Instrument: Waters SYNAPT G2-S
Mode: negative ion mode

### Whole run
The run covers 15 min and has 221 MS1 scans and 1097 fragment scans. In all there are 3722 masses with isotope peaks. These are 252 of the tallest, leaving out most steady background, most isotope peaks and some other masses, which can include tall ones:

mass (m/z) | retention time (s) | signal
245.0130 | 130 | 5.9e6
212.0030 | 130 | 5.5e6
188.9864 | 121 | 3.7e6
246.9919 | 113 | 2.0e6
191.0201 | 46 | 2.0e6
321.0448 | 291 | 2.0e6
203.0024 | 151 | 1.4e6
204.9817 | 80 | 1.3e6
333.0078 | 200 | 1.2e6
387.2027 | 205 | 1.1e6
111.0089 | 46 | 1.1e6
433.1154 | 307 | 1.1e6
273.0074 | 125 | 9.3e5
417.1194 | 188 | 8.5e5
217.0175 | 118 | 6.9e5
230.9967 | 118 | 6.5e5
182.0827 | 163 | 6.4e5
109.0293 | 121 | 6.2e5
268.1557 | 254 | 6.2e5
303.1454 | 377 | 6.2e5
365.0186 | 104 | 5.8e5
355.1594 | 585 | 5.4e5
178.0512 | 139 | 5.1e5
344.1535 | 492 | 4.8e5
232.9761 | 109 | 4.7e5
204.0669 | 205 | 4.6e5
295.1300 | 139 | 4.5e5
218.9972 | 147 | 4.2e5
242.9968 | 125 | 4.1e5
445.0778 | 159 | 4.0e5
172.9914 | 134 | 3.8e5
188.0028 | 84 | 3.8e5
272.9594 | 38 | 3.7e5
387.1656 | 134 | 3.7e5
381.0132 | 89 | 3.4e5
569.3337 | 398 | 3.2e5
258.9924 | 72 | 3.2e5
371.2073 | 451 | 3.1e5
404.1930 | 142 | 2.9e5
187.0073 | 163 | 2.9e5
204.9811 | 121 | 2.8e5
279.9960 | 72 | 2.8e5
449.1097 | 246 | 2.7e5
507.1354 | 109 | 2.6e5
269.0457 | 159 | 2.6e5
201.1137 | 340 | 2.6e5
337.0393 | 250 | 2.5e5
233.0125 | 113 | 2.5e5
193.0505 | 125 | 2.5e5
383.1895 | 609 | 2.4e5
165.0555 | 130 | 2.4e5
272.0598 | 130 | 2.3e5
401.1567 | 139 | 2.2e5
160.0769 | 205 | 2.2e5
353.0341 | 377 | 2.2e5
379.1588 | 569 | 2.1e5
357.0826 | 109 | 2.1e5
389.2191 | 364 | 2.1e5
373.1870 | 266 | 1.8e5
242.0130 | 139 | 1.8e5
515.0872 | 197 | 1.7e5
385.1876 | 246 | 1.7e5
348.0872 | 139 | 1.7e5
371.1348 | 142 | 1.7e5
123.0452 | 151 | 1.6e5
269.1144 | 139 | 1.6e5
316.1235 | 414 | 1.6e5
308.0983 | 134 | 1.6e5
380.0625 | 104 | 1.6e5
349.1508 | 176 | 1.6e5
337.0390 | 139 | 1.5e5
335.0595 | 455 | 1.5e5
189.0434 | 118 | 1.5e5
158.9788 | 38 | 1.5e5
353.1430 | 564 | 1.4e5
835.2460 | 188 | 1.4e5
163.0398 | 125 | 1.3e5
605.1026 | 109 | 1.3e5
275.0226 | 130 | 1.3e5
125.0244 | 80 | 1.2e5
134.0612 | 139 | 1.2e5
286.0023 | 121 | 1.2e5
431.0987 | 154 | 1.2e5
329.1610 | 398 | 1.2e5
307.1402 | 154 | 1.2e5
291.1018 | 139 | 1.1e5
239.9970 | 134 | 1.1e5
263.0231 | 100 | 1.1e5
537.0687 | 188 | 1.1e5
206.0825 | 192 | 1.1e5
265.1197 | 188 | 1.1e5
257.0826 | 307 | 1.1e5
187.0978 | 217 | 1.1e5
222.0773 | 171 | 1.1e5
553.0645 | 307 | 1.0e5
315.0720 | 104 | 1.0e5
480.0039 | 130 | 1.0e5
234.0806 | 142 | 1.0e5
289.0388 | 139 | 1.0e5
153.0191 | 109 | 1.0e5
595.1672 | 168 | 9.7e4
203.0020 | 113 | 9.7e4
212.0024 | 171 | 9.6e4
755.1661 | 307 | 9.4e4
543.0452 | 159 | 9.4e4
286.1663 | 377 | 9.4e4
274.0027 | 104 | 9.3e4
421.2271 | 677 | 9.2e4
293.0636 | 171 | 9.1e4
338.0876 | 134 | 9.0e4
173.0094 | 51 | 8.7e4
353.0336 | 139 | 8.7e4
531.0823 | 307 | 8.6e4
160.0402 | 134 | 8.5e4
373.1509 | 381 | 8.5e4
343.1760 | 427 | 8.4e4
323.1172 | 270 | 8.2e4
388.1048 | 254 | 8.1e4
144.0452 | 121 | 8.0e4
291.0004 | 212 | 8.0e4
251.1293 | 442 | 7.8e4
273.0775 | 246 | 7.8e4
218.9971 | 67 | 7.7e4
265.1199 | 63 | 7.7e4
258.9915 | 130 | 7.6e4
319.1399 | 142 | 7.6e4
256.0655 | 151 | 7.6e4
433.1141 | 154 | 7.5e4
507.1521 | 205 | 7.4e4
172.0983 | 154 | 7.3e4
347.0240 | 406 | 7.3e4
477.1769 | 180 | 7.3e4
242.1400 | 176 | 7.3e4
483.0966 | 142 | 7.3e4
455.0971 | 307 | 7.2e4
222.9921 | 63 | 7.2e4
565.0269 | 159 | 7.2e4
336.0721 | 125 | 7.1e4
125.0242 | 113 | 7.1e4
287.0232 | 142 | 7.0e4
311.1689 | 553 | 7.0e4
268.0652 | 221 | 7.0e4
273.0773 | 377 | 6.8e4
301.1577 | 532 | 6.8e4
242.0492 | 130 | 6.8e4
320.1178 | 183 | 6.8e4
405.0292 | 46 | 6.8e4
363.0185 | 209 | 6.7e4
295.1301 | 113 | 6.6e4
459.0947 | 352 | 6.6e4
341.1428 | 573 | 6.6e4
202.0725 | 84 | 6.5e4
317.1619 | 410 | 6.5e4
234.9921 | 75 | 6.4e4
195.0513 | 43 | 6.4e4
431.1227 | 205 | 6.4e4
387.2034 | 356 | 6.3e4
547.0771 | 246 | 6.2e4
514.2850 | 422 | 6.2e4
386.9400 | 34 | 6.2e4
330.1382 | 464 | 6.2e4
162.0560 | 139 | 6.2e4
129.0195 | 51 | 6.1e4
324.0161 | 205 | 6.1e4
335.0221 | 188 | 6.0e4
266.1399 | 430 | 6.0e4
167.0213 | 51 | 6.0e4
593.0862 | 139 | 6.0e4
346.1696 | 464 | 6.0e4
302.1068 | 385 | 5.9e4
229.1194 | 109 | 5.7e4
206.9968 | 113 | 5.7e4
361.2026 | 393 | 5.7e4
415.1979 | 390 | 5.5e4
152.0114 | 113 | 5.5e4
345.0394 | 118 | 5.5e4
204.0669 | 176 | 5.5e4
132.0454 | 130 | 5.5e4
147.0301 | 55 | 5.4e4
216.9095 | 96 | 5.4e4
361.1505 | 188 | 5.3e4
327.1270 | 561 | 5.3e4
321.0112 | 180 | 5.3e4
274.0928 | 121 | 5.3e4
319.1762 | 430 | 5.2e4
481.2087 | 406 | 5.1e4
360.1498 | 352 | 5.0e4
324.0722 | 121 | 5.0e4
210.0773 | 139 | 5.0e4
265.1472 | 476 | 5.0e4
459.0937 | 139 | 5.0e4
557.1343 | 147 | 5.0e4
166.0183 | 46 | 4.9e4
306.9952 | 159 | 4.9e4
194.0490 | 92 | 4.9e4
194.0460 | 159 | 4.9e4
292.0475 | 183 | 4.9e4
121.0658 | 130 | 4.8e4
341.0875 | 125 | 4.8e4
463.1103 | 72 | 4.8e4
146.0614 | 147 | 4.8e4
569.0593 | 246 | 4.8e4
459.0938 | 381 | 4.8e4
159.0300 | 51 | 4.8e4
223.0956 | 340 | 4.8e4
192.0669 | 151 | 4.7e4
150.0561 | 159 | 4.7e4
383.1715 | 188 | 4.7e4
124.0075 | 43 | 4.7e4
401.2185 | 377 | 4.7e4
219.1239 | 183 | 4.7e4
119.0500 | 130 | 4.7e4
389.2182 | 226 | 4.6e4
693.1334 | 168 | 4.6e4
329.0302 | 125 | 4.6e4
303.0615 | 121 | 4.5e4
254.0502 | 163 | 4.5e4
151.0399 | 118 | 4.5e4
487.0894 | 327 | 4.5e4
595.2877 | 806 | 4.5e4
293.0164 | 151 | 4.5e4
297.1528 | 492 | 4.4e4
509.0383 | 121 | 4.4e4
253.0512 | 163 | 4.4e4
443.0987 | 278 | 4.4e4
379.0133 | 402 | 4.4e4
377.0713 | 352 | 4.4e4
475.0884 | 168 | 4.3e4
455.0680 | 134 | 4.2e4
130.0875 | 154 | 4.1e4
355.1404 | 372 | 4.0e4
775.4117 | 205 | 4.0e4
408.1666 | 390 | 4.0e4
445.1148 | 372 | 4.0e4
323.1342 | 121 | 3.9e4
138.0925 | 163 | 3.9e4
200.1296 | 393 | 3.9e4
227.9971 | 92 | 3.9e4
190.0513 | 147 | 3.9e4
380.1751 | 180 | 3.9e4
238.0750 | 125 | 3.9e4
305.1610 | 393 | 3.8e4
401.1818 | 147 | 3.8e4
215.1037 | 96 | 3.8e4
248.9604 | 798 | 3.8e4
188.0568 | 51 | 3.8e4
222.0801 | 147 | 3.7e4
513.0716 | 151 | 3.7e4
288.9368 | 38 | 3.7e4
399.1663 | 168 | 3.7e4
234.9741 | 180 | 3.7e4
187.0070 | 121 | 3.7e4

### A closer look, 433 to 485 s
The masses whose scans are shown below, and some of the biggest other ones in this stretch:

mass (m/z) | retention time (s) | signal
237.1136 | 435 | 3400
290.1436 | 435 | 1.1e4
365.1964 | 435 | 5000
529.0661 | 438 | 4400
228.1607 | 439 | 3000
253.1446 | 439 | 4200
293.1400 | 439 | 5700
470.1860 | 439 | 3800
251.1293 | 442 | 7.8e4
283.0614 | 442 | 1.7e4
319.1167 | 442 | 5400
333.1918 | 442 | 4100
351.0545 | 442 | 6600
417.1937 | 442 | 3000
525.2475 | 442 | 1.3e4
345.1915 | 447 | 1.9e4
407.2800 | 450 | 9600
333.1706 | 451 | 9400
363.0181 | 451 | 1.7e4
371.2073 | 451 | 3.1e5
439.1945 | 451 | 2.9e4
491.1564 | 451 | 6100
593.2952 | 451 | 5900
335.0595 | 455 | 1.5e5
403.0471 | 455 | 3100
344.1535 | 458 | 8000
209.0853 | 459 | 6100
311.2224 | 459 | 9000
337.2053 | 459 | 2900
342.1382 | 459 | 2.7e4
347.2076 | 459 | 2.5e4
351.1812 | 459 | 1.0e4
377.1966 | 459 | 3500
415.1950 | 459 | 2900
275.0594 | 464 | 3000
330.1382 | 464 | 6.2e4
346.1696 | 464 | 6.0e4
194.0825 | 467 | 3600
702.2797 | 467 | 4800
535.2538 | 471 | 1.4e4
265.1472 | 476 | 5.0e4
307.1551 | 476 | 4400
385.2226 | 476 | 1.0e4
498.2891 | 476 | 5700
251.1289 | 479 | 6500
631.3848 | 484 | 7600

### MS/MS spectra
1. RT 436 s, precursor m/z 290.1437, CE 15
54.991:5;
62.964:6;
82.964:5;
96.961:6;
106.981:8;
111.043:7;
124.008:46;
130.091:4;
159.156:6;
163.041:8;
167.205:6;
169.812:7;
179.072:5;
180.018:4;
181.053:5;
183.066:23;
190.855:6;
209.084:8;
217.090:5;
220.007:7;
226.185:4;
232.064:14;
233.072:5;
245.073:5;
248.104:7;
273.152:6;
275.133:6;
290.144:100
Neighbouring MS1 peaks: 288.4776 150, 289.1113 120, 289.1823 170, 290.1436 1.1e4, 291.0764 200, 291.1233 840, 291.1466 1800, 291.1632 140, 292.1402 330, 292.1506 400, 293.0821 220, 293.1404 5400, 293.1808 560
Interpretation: Formula candidates: C13H24NO4S- 0.31. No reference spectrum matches.

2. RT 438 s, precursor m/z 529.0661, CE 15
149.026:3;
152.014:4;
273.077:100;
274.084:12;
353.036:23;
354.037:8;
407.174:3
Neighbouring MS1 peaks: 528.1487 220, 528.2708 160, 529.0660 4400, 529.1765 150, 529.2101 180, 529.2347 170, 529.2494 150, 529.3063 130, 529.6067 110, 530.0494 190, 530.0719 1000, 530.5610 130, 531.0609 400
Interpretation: Likely formula C21H22O14S ([M-H]-, ion C21H21O14S-). Confidence 0.95.
Fragment ions: 273.077 C15H13O5-

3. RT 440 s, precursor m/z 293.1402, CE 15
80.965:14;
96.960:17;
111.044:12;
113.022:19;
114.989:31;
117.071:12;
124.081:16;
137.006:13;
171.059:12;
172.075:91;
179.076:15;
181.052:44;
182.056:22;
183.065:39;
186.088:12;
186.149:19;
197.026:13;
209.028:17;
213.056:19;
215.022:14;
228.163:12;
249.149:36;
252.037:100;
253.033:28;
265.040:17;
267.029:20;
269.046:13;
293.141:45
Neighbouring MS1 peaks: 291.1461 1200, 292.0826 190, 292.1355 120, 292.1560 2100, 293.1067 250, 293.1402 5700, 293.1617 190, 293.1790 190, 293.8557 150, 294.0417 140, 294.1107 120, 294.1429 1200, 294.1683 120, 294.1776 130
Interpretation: Neutral losses: CO2 to 249.149. Formula: undetermined. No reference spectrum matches.

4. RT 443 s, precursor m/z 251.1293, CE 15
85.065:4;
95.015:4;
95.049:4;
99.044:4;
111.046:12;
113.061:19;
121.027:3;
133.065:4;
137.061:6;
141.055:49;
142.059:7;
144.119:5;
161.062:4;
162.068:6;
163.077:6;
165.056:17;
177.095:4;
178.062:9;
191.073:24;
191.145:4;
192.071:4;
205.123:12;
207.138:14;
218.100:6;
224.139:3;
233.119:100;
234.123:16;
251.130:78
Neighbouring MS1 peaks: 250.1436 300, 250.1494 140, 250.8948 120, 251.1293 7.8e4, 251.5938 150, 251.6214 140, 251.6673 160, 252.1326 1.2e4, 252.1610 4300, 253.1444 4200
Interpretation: Ion formula C14H19O4-; adduct and structure open. Confidence 1.00.
Fragment ions: 251.130 C14H19O4- precursor; 233.119 C14H17O3- loss of H2O; 207.138 C13H19O2- loss of CO2; 205.123 C13H17O2- loss of CH2O2; 191.073 C11H11O3- loss of C3H8O; 165.056 C9H9O3- loss of C5H10O; 163.077 C10H11O2- loss of C4H8O2; 141.055 C7H9O3-; 137.061 C8H9O2-; 113.061 C6H9O2-; 111.046 C6H7O2-; 95.015 C5H3O2-

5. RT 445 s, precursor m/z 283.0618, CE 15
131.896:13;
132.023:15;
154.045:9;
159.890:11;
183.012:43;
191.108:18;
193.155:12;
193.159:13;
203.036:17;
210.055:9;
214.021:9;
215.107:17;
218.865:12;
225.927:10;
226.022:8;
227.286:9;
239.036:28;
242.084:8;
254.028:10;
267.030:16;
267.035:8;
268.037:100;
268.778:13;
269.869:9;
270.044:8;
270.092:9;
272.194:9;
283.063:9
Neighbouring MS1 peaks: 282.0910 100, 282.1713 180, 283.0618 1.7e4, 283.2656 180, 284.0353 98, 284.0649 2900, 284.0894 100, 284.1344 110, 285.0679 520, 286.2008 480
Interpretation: Likely formula C16H12O5 ([M-H]-, ion C16H11O5-).

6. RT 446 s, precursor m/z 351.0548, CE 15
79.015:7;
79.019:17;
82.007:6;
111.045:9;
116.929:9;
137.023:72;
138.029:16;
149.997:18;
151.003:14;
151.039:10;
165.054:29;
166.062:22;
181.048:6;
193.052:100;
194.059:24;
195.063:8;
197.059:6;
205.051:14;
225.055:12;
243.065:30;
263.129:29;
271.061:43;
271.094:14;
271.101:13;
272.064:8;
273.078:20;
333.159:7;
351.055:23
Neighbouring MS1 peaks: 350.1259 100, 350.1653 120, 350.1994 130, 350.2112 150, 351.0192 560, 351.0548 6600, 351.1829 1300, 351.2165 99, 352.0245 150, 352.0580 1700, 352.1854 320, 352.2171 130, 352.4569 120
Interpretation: Formula: undetermined. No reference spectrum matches.

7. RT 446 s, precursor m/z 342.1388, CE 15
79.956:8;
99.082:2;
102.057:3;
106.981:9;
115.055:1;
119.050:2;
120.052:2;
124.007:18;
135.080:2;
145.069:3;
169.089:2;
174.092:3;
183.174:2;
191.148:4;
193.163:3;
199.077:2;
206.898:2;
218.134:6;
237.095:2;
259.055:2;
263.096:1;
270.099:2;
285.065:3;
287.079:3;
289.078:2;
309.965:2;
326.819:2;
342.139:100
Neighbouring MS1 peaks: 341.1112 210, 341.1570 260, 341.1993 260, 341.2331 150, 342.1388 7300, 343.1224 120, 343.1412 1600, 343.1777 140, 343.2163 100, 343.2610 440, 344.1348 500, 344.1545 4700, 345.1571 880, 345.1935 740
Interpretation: Formula candidates: C16H24NO5S- 0.40. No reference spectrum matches.

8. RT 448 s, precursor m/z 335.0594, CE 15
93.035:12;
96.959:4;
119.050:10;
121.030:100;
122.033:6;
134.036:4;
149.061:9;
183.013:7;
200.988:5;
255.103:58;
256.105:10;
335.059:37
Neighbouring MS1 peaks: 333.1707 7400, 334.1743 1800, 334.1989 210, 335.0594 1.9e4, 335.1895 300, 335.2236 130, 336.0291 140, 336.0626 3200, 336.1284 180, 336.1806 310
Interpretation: Likely formula C16H16O6S ([M-H]-, ion C16H15O6S-). Confidence 0.97.
Fragment ions: 335.059 C16H15O6S- precursor; 255.103 C16H15O3- loss of SO3; 200.988 C7H5O5S-; 183.013 C8H7O3S-; 149.061 C9H9O2-; 121.030 C7H5O2-; 119.050 C8H7O-; 93.035 C6H5O-
Possible structures for C16H16O6S [M-H]- (probability): 0.08 COc1ccc(C2COc3cc(OS(=O)(=O)O)ccc3C2)cc1 (in silico); 0.06 COc1ccc(C2CCc3ccc(OS(=O)(=O)O)cc3O2)cc1 (in silico); 0.86 something else

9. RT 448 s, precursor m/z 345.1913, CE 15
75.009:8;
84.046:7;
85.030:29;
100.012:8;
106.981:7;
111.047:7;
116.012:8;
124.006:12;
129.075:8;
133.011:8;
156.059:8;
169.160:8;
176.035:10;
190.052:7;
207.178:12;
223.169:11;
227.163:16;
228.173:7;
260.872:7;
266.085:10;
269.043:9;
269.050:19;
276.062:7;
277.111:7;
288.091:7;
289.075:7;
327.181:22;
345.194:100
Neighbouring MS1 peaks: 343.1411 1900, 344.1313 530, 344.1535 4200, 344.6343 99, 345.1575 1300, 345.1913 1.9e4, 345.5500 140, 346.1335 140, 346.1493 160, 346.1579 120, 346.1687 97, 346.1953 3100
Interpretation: Neutral losses: H2O to 327.181, C6H8O6 to 169.160. Formula: undetermined. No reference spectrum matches.

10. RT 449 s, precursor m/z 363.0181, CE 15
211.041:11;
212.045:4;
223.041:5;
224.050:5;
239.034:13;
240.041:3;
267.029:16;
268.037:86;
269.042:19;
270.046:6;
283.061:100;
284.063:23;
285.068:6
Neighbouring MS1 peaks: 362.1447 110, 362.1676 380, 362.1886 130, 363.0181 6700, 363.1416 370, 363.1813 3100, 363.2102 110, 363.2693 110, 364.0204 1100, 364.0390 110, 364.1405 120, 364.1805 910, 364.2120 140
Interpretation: Likely formula C16H12O8S ([M-H]-, ion C16H11O8S-). Confidence 0.97.
Fragment ions: 283.061 C16H11O5- loss of SO3; 211.041 C13H7O3-

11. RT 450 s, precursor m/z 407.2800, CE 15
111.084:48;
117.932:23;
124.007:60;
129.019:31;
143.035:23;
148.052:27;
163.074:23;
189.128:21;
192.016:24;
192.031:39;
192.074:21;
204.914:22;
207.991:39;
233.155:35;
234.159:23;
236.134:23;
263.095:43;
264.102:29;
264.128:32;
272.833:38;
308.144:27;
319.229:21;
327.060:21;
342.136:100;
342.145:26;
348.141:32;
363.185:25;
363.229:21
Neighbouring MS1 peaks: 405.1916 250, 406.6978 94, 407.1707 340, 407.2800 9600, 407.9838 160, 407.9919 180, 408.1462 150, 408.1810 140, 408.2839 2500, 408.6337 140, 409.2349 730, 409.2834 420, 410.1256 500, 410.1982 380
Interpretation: Tentative composition C24H39O5-. Some main peaks are unassigned, so the spectrum may be mixed.

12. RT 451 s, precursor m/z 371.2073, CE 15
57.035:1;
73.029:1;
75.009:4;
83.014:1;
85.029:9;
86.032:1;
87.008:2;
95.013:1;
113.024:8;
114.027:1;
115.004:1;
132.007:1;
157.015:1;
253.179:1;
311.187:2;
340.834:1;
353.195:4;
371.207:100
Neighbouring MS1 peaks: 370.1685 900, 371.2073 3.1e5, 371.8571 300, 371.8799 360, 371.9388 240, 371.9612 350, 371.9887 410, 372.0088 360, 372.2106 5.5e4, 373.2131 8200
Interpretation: Ion formula C19H31O7-; adduct and structure open. Confidence 1.00.
Fragment ions: 371.207 C19H31O7- precursor; 353.195 C19H29O6- loss of H2O; 311.187 C17H27O5- loss of C2H4O2; 157.015 C6H5O5-; 115.004 C4H3O4-; 113.024 C5H5O3-; 95.013 C5H3O2-; 87.008 C3H3O3-; 85.029 C4H5O2-; 83.014 C4H3O2-; 75.009 C2H3O3-; 73.029 C3H5O2-; 57.035 C3H5O-

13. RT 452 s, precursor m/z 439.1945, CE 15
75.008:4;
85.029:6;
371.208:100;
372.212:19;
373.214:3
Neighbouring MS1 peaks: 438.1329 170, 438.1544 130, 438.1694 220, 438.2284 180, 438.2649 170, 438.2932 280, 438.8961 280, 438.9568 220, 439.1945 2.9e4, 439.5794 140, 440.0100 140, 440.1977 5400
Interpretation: Likely formula C19H32O7 ([M-H+HCOONa]-, ion C20H32NaO9-). This ion alone may not settle the call. Confidence 0.81.
Fragment ions: 85.029 C4H5O2-

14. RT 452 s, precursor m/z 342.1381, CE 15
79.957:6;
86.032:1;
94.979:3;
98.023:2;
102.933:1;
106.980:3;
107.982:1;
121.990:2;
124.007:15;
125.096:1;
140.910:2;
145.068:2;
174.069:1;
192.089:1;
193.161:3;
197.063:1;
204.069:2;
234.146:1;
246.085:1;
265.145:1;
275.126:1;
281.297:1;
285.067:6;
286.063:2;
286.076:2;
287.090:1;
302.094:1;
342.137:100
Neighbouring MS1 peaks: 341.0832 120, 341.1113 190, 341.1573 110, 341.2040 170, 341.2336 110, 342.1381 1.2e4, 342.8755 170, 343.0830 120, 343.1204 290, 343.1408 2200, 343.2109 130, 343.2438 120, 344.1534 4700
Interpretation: Tentative composition C16H24NO5S-. Confidence 0.54.
Fragment ions: 342.137 C16H24NO5S- precursor; 286.076 C12H16NO5S- loss of C4H8; 275.126 C16H19O4-; 265.145 C15H21O4- loss of CH3NOS; 193.161 C13H21O-; 192.089 C7H14NO5-; 145.068 C7H13OS-; 125.096 C8H13O-; 124.007 C2H6NO3S-; 121.990 C2H4NO3S-; 106.980 C2H3O3S-; 98.023 C4H4NO2-

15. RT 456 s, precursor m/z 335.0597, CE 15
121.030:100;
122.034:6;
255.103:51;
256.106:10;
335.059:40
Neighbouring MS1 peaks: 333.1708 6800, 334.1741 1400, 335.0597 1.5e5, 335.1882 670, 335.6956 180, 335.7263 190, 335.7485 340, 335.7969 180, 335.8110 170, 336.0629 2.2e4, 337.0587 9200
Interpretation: Likely formula C16H16O6S ([M-H]-, ion C16H15O6S-). Confidence 0.99.
Fragment ions: 335.059 C16H15O6S- precursor; 255.103 C16H15O3- loss of SO3; 121.030 C7H5O2-
Possible structures for C16H16O6S [M-H]- (probability): 0.08 COc1ccc(C2COc3cc(OS(=O)(=O)O)ccc3C2)cc1 (in silico); 0.06 COc1ccc(C2CCc3ccc(OS(=O)(=O)O)cc3O2)cc1 (in silico); 0.86 something else

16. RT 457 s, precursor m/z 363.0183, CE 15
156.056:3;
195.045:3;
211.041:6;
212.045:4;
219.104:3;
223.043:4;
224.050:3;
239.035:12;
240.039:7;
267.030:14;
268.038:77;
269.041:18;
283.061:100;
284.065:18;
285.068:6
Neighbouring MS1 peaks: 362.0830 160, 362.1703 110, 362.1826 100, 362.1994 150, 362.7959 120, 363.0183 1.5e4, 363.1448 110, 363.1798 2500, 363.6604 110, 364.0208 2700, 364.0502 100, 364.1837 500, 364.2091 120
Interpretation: Likely formula C16H12O8S ([M-H]-, ion C16H11O8S-). Confidence 0.97.
Fragment ions: 283.061 C16H11O5- loss of SO3; 211.041 C13H7O3-

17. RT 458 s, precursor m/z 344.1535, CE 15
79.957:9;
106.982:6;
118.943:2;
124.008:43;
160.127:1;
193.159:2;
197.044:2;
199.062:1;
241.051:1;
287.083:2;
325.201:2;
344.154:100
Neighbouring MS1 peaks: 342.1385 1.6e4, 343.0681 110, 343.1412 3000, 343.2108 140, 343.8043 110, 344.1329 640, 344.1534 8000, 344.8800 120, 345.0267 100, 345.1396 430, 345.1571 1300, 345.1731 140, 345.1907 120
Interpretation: Formula candidates: C16H26NO5S- 0.45. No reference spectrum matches.

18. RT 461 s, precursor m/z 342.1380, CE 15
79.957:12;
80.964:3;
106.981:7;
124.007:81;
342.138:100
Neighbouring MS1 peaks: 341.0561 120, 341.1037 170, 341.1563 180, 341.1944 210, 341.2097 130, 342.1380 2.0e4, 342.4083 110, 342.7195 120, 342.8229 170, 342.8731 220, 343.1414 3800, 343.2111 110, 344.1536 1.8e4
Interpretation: Formula candidates: C16H24NO5S- 0.74. The first would be C16H25NO5S as [M-H]-. Under C16H24NO5S-: assigned ions: 124.007 C2H6NO3S-, 106.981 C2H3O3S-, 80.964 HO3S-. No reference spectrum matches.

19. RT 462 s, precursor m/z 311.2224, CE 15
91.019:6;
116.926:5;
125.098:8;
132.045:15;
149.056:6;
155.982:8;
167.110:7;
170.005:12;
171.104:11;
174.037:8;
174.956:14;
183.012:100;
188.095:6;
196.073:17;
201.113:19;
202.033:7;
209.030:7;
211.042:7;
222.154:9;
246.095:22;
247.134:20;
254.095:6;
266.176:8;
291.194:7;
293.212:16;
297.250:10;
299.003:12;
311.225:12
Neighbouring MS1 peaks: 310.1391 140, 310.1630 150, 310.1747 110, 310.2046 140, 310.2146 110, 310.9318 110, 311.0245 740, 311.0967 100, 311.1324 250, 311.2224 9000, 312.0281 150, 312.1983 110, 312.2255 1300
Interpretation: Tentative composition C18H31O4-. Some main peaks are unassigned, so the spectrum may be mixed.

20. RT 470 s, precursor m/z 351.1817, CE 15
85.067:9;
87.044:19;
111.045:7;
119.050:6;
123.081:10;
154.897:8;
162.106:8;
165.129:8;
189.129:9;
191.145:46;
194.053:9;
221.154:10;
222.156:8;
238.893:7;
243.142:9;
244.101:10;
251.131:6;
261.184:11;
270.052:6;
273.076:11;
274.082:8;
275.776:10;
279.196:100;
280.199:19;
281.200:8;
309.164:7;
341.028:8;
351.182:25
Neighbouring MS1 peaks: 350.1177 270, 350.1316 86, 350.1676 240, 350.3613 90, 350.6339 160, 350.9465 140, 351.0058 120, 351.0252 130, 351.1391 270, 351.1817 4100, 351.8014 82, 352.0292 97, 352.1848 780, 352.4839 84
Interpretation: Tentative composition C19H27O6-. Confidence 0.57.
Fragment ions: 351.182 C19H27O6- precursor; 279.196 C17H27O3- loss of C2O3; 261.184 C17H25O2- loss of C2H2O4; 251.131 C14H19O4-; 221.154 C14H21O2-; 191.145 C13H19O-; 189.129 C13H17O-; 165.129 C11H17O-; 123.081 C8H11O-; 119.050 C8H7O-; 111.045 C6H7O2-; 87.044 C4H7O2-; 85.067 C5H9O-

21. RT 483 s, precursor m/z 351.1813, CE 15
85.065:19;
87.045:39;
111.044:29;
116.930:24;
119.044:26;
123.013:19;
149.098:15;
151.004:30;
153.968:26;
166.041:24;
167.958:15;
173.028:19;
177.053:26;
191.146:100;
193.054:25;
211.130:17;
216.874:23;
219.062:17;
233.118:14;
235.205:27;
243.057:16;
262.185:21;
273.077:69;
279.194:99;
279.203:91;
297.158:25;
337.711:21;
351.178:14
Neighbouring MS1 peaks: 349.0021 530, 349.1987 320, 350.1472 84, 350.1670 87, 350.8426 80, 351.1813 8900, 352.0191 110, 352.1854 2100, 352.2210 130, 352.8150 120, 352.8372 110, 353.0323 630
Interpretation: Formula: undetermined. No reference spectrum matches.

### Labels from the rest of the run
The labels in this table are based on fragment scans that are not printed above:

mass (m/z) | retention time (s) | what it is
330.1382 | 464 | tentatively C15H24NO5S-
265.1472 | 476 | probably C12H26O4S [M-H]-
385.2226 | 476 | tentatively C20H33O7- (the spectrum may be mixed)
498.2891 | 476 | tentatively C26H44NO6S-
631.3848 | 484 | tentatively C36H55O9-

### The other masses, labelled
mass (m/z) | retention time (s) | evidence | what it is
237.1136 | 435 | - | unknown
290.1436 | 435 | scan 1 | unknown
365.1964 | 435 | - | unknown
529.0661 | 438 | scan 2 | probably C21H22O14S [M-H]-
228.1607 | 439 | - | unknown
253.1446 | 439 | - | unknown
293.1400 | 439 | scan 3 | unknown
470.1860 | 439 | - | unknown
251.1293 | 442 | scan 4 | C14H19O4-, which with 319.1167 and 525.2475 fits [M-H]- of C14H20O4
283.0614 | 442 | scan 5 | probably C16H12O5 [M-H]-
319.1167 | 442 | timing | probably [M-H+HCOONa]- of the molecule that gives 251.1293 (C14H20O4)
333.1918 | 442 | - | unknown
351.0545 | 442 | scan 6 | unknown
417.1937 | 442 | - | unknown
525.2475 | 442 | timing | probably [2M+Na-2H]- of the molecule that gives 251.1293 (C14H20O4)
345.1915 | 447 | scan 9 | unknown
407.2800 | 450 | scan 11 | tentatively C24H39O5- (the spectrum may be mixed)
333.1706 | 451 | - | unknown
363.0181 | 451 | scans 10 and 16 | probably C16H12O8S [M-H]-
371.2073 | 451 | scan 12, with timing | probably [M-H]- of the molecule that gives 439.1945 (C19H32O7)
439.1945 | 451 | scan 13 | probably C19H32O7 [M-H+HCOONa]-
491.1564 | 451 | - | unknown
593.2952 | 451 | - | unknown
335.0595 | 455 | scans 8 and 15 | probably C16H16O6S [M-H]-
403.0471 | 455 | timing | probably [M-H+HCOONa]- of the molecule that gives 335.0595 (C16H16O6S)
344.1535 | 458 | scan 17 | unknown
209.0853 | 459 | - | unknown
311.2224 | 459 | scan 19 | tentatively C18H31O4- (the spectrum may be mixed)
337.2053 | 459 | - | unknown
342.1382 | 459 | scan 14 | tentatively C16H24NO5S-
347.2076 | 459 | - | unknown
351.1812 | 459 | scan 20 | tentatively C19H27O6-
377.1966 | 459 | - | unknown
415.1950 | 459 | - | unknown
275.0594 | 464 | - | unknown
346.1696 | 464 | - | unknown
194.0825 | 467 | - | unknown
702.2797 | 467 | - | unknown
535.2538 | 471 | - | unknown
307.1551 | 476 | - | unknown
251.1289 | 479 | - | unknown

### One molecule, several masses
- At 442 s, 3 masses probably come from one molecule, C14H20O4: 251.1293 [M-H]-, 319.1167 [M-H+HCOONa]- and 525.2475 [2M+Na-2H]-.
- At 451 s, 2 masses probably come from one molecule, C19H32O7: 439.1945 [M-H+HCOONa]- and 371.2073 [M-H]-.
- At 455 s, 2 masses probably come from one molecule, C16H16O6S: 335.0595 [M-H]- and 403.0471 [M-H+HCOONa]-.